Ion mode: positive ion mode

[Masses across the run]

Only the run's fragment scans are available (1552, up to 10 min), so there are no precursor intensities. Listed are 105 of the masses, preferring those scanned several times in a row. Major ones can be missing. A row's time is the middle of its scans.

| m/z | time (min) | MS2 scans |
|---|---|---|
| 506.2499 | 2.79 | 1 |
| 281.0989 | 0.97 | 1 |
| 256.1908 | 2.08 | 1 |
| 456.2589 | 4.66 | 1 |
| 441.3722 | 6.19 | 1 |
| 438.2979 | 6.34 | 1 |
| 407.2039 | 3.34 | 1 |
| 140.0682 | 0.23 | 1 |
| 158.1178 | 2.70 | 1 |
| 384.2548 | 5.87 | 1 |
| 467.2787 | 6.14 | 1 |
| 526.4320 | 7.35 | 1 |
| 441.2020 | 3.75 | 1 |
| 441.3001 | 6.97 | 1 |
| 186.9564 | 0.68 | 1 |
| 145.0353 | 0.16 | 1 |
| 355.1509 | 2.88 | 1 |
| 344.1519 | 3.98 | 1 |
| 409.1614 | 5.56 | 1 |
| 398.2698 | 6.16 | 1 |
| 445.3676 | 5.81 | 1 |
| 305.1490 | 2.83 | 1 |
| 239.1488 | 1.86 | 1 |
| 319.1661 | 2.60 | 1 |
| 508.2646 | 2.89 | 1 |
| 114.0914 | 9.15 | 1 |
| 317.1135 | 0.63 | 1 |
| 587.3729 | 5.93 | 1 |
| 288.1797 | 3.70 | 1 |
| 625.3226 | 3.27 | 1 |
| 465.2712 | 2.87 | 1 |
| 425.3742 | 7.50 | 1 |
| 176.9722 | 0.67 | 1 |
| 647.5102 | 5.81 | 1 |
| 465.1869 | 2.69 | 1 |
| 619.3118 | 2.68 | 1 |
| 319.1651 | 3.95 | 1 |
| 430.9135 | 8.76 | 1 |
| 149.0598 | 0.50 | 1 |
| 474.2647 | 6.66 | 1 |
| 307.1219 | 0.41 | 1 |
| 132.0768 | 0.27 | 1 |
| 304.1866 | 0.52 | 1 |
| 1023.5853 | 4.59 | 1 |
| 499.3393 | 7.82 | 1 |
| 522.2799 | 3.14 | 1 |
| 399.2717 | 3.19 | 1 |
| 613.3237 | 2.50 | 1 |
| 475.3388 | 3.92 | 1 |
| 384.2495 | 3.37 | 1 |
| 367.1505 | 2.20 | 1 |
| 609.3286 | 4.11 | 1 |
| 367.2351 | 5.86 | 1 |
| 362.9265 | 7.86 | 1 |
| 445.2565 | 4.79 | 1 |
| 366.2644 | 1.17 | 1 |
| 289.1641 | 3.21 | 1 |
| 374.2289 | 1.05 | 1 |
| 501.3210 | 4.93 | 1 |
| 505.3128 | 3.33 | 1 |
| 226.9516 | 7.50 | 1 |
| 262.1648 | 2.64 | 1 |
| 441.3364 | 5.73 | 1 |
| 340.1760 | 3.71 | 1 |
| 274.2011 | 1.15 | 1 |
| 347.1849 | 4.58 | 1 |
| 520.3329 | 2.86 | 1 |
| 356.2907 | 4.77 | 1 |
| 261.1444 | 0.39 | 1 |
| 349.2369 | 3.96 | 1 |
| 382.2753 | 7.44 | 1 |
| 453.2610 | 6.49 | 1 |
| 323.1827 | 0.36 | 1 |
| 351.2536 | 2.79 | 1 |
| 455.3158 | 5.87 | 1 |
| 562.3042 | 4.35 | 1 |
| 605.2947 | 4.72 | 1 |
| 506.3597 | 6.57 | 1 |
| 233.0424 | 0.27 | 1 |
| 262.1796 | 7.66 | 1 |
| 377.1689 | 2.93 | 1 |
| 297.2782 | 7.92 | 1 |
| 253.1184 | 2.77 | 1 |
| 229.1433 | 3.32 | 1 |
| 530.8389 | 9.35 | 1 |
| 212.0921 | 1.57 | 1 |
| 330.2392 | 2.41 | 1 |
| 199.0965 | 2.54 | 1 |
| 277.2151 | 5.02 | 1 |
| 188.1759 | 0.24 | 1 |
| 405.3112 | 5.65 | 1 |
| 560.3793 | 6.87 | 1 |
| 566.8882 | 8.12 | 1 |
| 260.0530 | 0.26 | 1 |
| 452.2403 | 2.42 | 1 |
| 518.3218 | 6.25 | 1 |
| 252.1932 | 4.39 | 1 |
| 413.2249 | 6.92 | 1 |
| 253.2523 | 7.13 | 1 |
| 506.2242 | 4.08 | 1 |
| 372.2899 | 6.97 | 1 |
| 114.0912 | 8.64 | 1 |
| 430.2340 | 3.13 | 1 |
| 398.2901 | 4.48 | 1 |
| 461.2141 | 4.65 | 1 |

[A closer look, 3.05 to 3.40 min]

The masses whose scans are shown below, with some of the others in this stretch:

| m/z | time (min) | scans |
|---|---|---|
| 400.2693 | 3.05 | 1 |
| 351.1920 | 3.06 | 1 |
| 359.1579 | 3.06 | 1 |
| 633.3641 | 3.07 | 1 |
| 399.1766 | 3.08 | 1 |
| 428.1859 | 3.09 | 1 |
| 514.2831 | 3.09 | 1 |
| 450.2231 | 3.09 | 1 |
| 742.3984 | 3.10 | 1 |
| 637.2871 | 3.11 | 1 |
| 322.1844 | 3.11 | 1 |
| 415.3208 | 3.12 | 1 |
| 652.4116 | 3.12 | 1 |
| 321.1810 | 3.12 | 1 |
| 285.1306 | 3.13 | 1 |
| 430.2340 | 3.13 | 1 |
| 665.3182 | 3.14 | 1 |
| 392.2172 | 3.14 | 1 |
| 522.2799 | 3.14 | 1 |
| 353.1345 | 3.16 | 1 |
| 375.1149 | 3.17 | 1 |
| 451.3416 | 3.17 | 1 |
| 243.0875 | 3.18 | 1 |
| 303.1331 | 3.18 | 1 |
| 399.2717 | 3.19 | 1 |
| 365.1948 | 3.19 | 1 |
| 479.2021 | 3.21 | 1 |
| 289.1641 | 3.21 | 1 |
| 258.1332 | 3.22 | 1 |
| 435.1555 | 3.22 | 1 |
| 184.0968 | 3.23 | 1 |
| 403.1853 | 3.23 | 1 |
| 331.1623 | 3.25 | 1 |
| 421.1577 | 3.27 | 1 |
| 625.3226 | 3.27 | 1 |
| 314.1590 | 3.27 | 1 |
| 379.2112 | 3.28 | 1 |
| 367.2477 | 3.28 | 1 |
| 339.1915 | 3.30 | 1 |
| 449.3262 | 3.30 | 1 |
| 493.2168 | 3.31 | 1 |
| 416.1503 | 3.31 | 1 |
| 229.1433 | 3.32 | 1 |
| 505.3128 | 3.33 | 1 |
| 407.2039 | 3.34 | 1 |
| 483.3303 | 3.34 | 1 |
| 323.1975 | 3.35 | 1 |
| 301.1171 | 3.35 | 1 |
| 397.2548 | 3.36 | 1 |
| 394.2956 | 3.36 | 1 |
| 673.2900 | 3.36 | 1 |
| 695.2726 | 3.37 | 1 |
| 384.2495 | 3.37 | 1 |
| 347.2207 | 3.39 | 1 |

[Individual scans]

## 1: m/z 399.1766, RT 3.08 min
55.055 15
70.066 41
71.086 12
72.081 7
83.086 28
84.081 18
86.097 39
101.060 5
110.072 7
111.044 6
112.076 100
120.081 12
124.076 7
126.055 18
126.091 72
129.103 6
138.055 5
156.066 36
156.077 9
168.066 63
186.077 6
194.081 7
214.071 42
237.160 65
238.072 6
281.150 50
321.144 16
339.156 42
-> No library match. Candidate ion formulas, none certain: C18H27N2O8+ 0.57. Assuming C18H27N2O8+: peaks explained: 237.160 C13H21N2O2+, 168.066 C8H10NO3+, 126.091 C7H12NO+, 112.076 C6H10NO+. Mass differences fit C2H4O2 to 339.156.

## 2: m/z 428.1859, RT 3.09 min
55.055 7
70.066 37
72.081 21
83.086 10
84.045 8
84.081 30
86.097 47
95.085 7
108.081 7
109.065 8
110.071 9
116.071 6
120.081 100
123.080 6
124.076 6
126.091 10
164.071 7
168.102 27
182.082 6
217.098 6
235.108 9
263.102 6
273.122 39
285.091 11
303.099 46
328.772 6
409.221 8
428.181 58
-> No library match. No formula scored well. Small ions: 120.081 C8H10N+, 86.097 C5H12N+, 84.081 C5H10N+, 72.081 C4H10N+, 70.066 C4H8N+.

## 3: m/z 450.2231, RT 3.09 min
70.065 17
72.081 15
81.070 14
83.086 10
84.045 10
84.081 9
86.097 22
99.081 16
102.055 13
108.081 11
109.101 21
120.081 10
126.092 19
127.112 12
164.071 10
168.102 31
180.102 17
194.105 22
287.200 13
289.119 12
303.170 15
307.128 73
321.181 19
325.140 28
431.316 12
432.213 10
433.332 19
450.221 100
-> Tentatively the lipid LPC 10:0;O (C18H38NO8P, [M+Na]+). A better scan would help confirm this.

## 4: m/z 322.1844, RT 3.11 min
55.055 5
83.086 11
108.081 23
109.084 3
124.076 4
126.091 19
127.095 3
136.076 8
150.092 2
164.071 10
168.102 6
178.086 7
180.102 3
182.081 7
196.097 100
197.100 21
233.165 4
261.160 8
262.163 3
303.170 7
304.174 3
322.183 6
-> Best ion formula, uncertain: C17H25N2O4+. What was isolated is the M+1 isotope of that ion.

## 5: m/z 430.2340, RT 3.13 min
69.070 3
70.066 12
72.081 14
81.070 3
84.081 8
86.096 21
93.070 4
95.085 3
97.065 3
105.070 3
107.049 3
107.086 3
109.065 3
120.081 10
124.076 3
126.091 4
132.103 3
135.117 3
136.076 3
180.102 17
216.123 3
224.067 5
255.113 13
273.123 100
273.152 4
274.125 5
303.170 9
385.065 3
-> Best ion formula, uncertain: C23H32N3O5+. This ion alone may not settle the call.

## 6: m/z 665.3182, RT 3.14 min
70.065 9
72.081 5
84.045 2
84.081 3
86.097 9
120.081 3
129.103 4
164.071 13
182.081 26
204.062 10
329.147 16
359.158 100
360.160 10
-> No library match. No formula scored well. Small ions: 86.097 C5H12N+, 70.065 C4H8N+.

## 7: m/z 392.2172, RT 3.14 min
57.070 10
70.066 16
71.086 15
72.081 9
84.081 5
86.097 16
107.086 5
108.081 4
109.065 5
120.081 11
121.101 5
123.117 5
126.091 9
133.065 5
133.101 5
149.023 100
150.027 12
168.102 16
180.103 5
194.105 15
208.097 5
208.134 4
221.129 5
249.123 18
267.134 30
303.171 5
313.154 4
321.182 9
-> Best ion formula, uncertain: C20H30N3O5+.

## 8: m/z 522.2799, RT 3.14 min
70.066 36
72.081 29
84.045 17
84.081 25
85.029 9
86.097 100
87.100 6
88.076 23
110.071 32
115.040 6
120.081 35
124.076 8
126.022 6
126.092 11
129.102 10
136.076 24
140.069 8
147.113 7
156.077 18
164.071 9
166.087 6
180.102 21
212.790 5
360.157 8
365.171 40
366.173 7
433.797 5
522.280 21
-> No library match. Candidate ion formulas, none certain: C26H40N3O8+ 0.10. Small ions: 120.081 C8H10N+, 110.071 C5H8N3+, 86.097 C5H12N+, 72.081 C4H10N+, 70.066 C4H8N+.

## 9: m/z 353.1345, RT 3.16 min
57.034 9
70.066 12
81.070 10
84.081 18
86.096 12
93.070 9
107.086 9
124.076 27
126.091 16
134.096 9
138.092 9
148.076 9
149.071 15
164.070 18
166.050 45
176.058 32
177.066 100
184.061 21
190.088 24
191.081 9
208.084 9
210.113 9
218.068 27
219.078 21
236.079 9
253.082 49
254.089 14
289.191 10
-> Best ion formula, uncertain: C16H21N2O7+. The call may need more than this one scan.
Candidates for C16H20N2O7 [M+H]+, with the chance of each: cotinine-glucuronide, CN1C(=O)CCC1c1ccc[n+](C2OC(C(=O)[O-])C(O)C(O)C2O)c1 41%; not listed 59%

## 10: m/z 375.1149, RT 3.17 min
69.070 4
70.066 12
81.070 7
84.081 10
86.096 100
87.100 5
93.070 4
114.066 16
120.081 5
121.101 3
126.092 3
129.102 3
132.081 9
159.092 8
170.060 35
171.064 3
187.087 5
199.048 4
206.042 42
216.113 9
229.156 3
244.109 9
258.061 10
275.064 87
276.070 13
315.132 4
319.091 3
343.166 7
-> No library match. Candidate ion formulas, none certain: C13H19N4O9+ 0.25. Small ions: 132.081 C9H10N+, 114.066 C4H8N3O+, 86.096 C5H12N+, 84.081 C5H10N+, 70.066 C4H8N+.

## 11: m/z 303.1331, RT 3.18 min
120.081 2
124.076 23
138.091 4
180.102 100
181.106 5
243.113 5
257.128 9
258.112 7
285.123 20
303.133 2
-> Peaks explained: 285.123 C16H17N2O3+, 258.112 C15H16NO3+, 257.128 C15H17N2O2+, 243.113 C14H15N2O2+, 180.102 C10H14NO2+, 124.076 C7H10NO+. Ion C16H19N2O4+, likely [M+H]+ of C16H18N2O4; structure open.
Candidates for C16H18N2O4 [M+H]+, with the chance of each: C=CC1=C(C)C(=CC2=C(C)C(CCC(=O)O)C(=O)N2)NC1=O 17%; not listed 83%

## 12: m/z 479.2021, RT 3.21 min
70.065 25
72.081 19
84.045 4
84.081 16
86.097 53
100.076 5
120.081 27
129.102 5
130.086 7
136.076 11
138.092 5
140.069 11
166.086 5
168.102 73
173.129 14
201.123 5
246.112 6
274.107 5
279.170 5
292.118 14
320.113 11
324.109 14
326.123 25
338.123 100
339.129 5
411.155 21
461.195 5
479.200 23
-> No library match. Candidate ion formulas, none certain: C23H31N2O9+ 0.77. The first would be C23H30N2O9 as [M+H]+. Assuming C23H31N2O9+: fragments: 338.123 C16H20NO7+, 168.102 C9H14NO2+.

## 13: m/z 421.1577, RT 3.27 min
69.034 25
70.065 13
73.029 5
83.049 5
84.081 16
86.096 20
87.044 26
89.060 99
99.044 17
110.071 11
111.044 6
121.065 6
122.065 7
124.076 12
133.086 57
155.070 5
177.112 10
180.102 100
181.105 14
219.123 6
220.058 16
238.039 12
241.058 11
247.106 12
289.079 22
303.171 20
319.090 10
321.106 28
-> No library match. Candidate ion formulas, none certain: C16H21N8O6+ 0.27. Small ions: 133.086 C6H13O3+, 89.060 C4H9O2+, 87.044 C4H7O2+, 86.096 C5H12N+, 69.034 C4H5O+.

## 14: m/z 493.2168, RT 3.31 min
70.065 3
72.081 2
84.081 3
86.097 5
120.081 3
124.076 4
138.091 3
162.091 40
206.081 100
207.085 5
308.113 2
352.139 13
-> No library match. Candidate ion formulas, none certain: C24H33N2O9+ 0.16.

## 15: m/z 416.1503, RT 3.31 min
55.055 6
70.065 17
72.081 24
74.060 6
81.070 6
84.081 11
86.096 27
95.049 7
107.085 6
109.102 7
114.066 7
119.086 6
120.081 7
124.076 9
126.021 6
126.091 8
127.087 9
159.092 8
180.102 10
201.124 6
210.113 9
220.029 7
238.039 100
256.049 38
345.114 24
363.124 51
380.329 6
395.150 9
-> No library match. Candidate ion formulas, none certain: C18H22N7O3S+ 0.12. Small ions: 124.076 C7H10NO+, 86.096 C5H12N+, 84.081 C5H10N+, 72.081 C4H10N+, 70.065 C4H8N+.

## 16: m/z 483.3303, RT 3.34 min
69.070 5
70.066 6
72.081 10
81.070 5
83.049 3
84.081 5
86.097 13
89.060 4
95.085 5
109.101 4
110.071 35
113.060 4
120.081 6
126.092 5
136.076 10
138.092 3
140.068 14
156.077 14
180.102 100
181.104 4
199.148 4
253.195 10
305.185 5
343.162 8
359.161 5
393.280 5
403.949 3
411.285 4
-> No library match. No formula scored well. Small ions: 136.076 C8H10NO+, 110.071 C5H8N3+, 86.097 C5H12N+, 72.081 C4H10N+, 70.066 C4H8N+.

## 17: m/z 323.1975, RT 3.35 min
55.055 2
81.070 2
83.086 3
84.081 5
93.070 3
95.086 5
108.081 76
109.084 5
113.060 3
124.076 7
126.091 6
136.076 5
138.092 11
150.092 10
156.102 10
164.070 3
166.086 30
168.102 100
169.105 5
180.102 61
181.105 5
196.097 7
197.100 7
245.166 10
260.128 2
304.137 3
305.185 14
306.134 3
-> Assigned product ions: 180.102 C10H14NO2+, 168.102 C9H14NO2+, 166.086 C9H12NO2+, 108.081 C7H10N+. Best ion formula, uncertain: C17H27N2O4+.

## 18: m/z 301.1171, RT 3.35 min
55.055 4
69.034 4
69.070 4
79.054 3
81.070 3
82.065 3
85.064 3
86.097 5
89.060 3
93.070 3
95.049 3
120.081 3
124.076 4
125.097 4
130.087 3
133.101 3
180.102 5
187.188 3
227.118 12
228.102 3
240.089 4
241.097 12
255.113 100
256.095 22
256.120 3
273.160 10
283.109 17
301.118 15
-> Assigned product ions: 283.109 C16H15N2O3+, 255.113 C15H15N2O2+, 241.097 C14H13N2O2+, 227.118 C14H15N2O+, 180.102 C10H14NO2+. Ion C16H17N2O4+, likely [M+H]+ of C16H16N2O4; structure open.
Candidates for C16H16N2O4 [M+H]+, with the chance of each: C=CC1=C(C)C(=CC2=C(C)C(=CCC(=O)O)C(=O)N2)NC1=O (in silico) 5%; C=CC1=C(C)C(=O)NC1=CC1=C(C)C(=CCC(=O)O)C(=O)N1 (in silico) 5%; not listed 90%

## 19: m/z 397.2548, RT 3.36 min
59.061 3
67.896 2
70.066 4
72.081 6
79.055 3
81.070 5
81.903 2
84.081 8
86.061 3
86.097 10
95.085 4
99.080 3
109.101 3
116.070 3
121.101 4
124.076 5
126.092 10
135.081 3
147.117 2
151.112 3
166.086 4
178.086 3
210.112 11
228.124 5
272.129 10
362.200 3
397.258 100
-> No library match. No formula scored well. Small ions: 126.092 C7H12NO+, 86.097 C5H12N+, 84.081 C5H10N+, 81.070 C6H9+, 72.081 C4H10N+.

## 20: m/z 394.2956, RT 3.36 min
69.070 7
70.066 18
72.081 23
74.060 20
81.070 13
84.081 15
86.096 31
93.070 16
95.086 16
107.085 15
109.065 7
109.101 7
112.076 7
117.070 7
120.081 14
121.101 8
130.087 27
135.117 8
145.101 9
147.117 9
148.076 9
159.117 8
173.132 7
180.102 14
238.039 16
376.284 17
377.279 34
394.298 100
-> Assigned ions: 130.087 C6H12NO2+, 86.096 C5H12N+, 72.081 C4H10N+. Best ion formula, uncertain: C23H40NO4+.

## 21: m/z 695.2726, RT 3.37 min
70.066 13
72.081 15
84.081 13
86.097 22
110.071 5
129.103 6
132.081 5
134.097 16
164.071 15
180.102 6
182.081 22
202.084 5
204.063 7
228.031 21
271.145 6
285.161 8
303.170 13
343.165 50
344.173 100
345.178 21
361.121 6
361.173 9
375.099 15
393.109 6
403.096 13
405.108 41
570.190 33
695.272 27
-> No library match. No formula scored well. Small ions: 134.097 C9H12N+, 86.097 C5H12N+, 84.081 C5H10N+, 72.081 C4H10N+, 70.066 C4H8N+.

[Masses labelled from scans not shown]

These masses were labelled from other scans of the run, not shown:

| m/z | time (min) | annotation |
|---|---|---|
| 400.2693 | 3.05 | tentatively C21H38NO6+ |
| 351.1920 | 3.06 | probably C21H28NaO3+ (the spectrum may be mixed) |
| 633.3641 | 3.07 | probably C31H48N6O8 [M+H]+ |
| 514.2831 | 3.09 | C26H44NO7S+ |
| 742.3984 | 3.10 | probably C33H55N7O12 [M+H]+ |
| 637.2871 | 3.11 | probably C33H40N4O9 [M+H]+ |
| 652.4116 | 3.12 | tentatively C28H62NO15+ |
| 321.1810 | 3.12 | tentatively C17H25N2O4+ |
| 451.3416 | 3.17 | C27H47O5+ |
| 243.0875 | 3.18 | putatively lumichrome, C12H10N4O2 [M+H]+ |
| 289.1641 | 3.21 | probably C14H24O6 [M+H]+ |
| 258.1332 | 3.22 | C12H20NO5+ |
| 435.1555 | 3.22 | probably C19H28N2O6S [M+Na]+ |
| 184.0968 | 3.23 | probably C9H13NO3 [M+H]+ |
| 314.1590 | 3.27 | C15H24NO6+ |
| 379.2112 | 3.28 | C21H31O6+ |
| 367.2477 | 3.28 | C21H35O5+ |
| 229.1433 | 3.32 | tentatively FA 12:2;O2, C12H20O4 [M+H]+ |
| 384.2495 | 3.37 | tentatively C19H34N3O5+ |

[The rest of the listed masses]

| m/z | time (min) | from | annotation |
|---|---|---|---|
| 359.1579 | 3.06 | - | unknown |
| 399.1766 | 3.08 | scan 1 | unknown |
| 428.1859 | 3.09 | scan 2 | unknown |
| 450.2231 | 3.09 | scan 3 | tentatively LPC 10:0;O, C18H38NO8P [M+Na]+ |
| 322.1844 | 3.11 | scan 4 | perhaps an isotope peak of C17H25N2O4+ |
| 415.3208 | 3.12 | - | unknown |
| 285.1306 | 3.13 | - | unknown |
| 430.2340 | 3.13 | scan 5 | tentatively C23H32N3O5+ |
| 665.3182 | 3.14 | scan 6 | unknown |
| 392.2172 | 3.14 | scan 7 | tentatively C20H30N3O5+ |
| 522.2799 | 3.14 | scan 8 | unknown |
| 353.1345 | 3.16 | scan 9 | tentatively C16H21N2O7+ |
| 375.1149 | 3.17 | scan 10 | unknown |
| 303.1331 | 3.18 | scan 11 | probably C16H18N2O4 [M+H]+ |
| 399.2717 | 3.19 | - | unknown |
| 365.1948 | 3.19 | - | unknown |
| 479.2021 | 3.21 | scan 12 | unknown |
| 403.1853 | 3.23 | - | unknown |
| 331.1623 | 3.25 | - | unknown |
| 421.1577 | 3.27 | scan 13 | unknown |
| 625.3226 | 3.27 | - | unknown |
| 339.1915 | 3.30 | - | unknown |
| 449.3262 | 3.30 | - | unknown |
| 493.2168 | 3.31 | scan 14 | unknown |
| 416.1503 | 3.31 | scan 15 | unknown |
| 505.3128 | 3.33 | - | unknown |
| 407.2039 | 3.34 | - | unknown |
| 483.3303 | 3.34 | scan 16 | unknown |
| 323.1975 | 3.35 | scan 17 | tentatively C17H27N2O4+ |
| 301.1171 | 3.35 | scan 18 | probably C16H16N2O4 [M+H]+ |
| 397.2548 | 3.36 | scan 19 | unknown |
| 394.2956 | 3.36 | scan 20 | tentatively C23H40NO4+ |
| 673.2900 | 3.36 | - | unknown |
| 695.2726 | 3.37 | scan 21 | unknown |
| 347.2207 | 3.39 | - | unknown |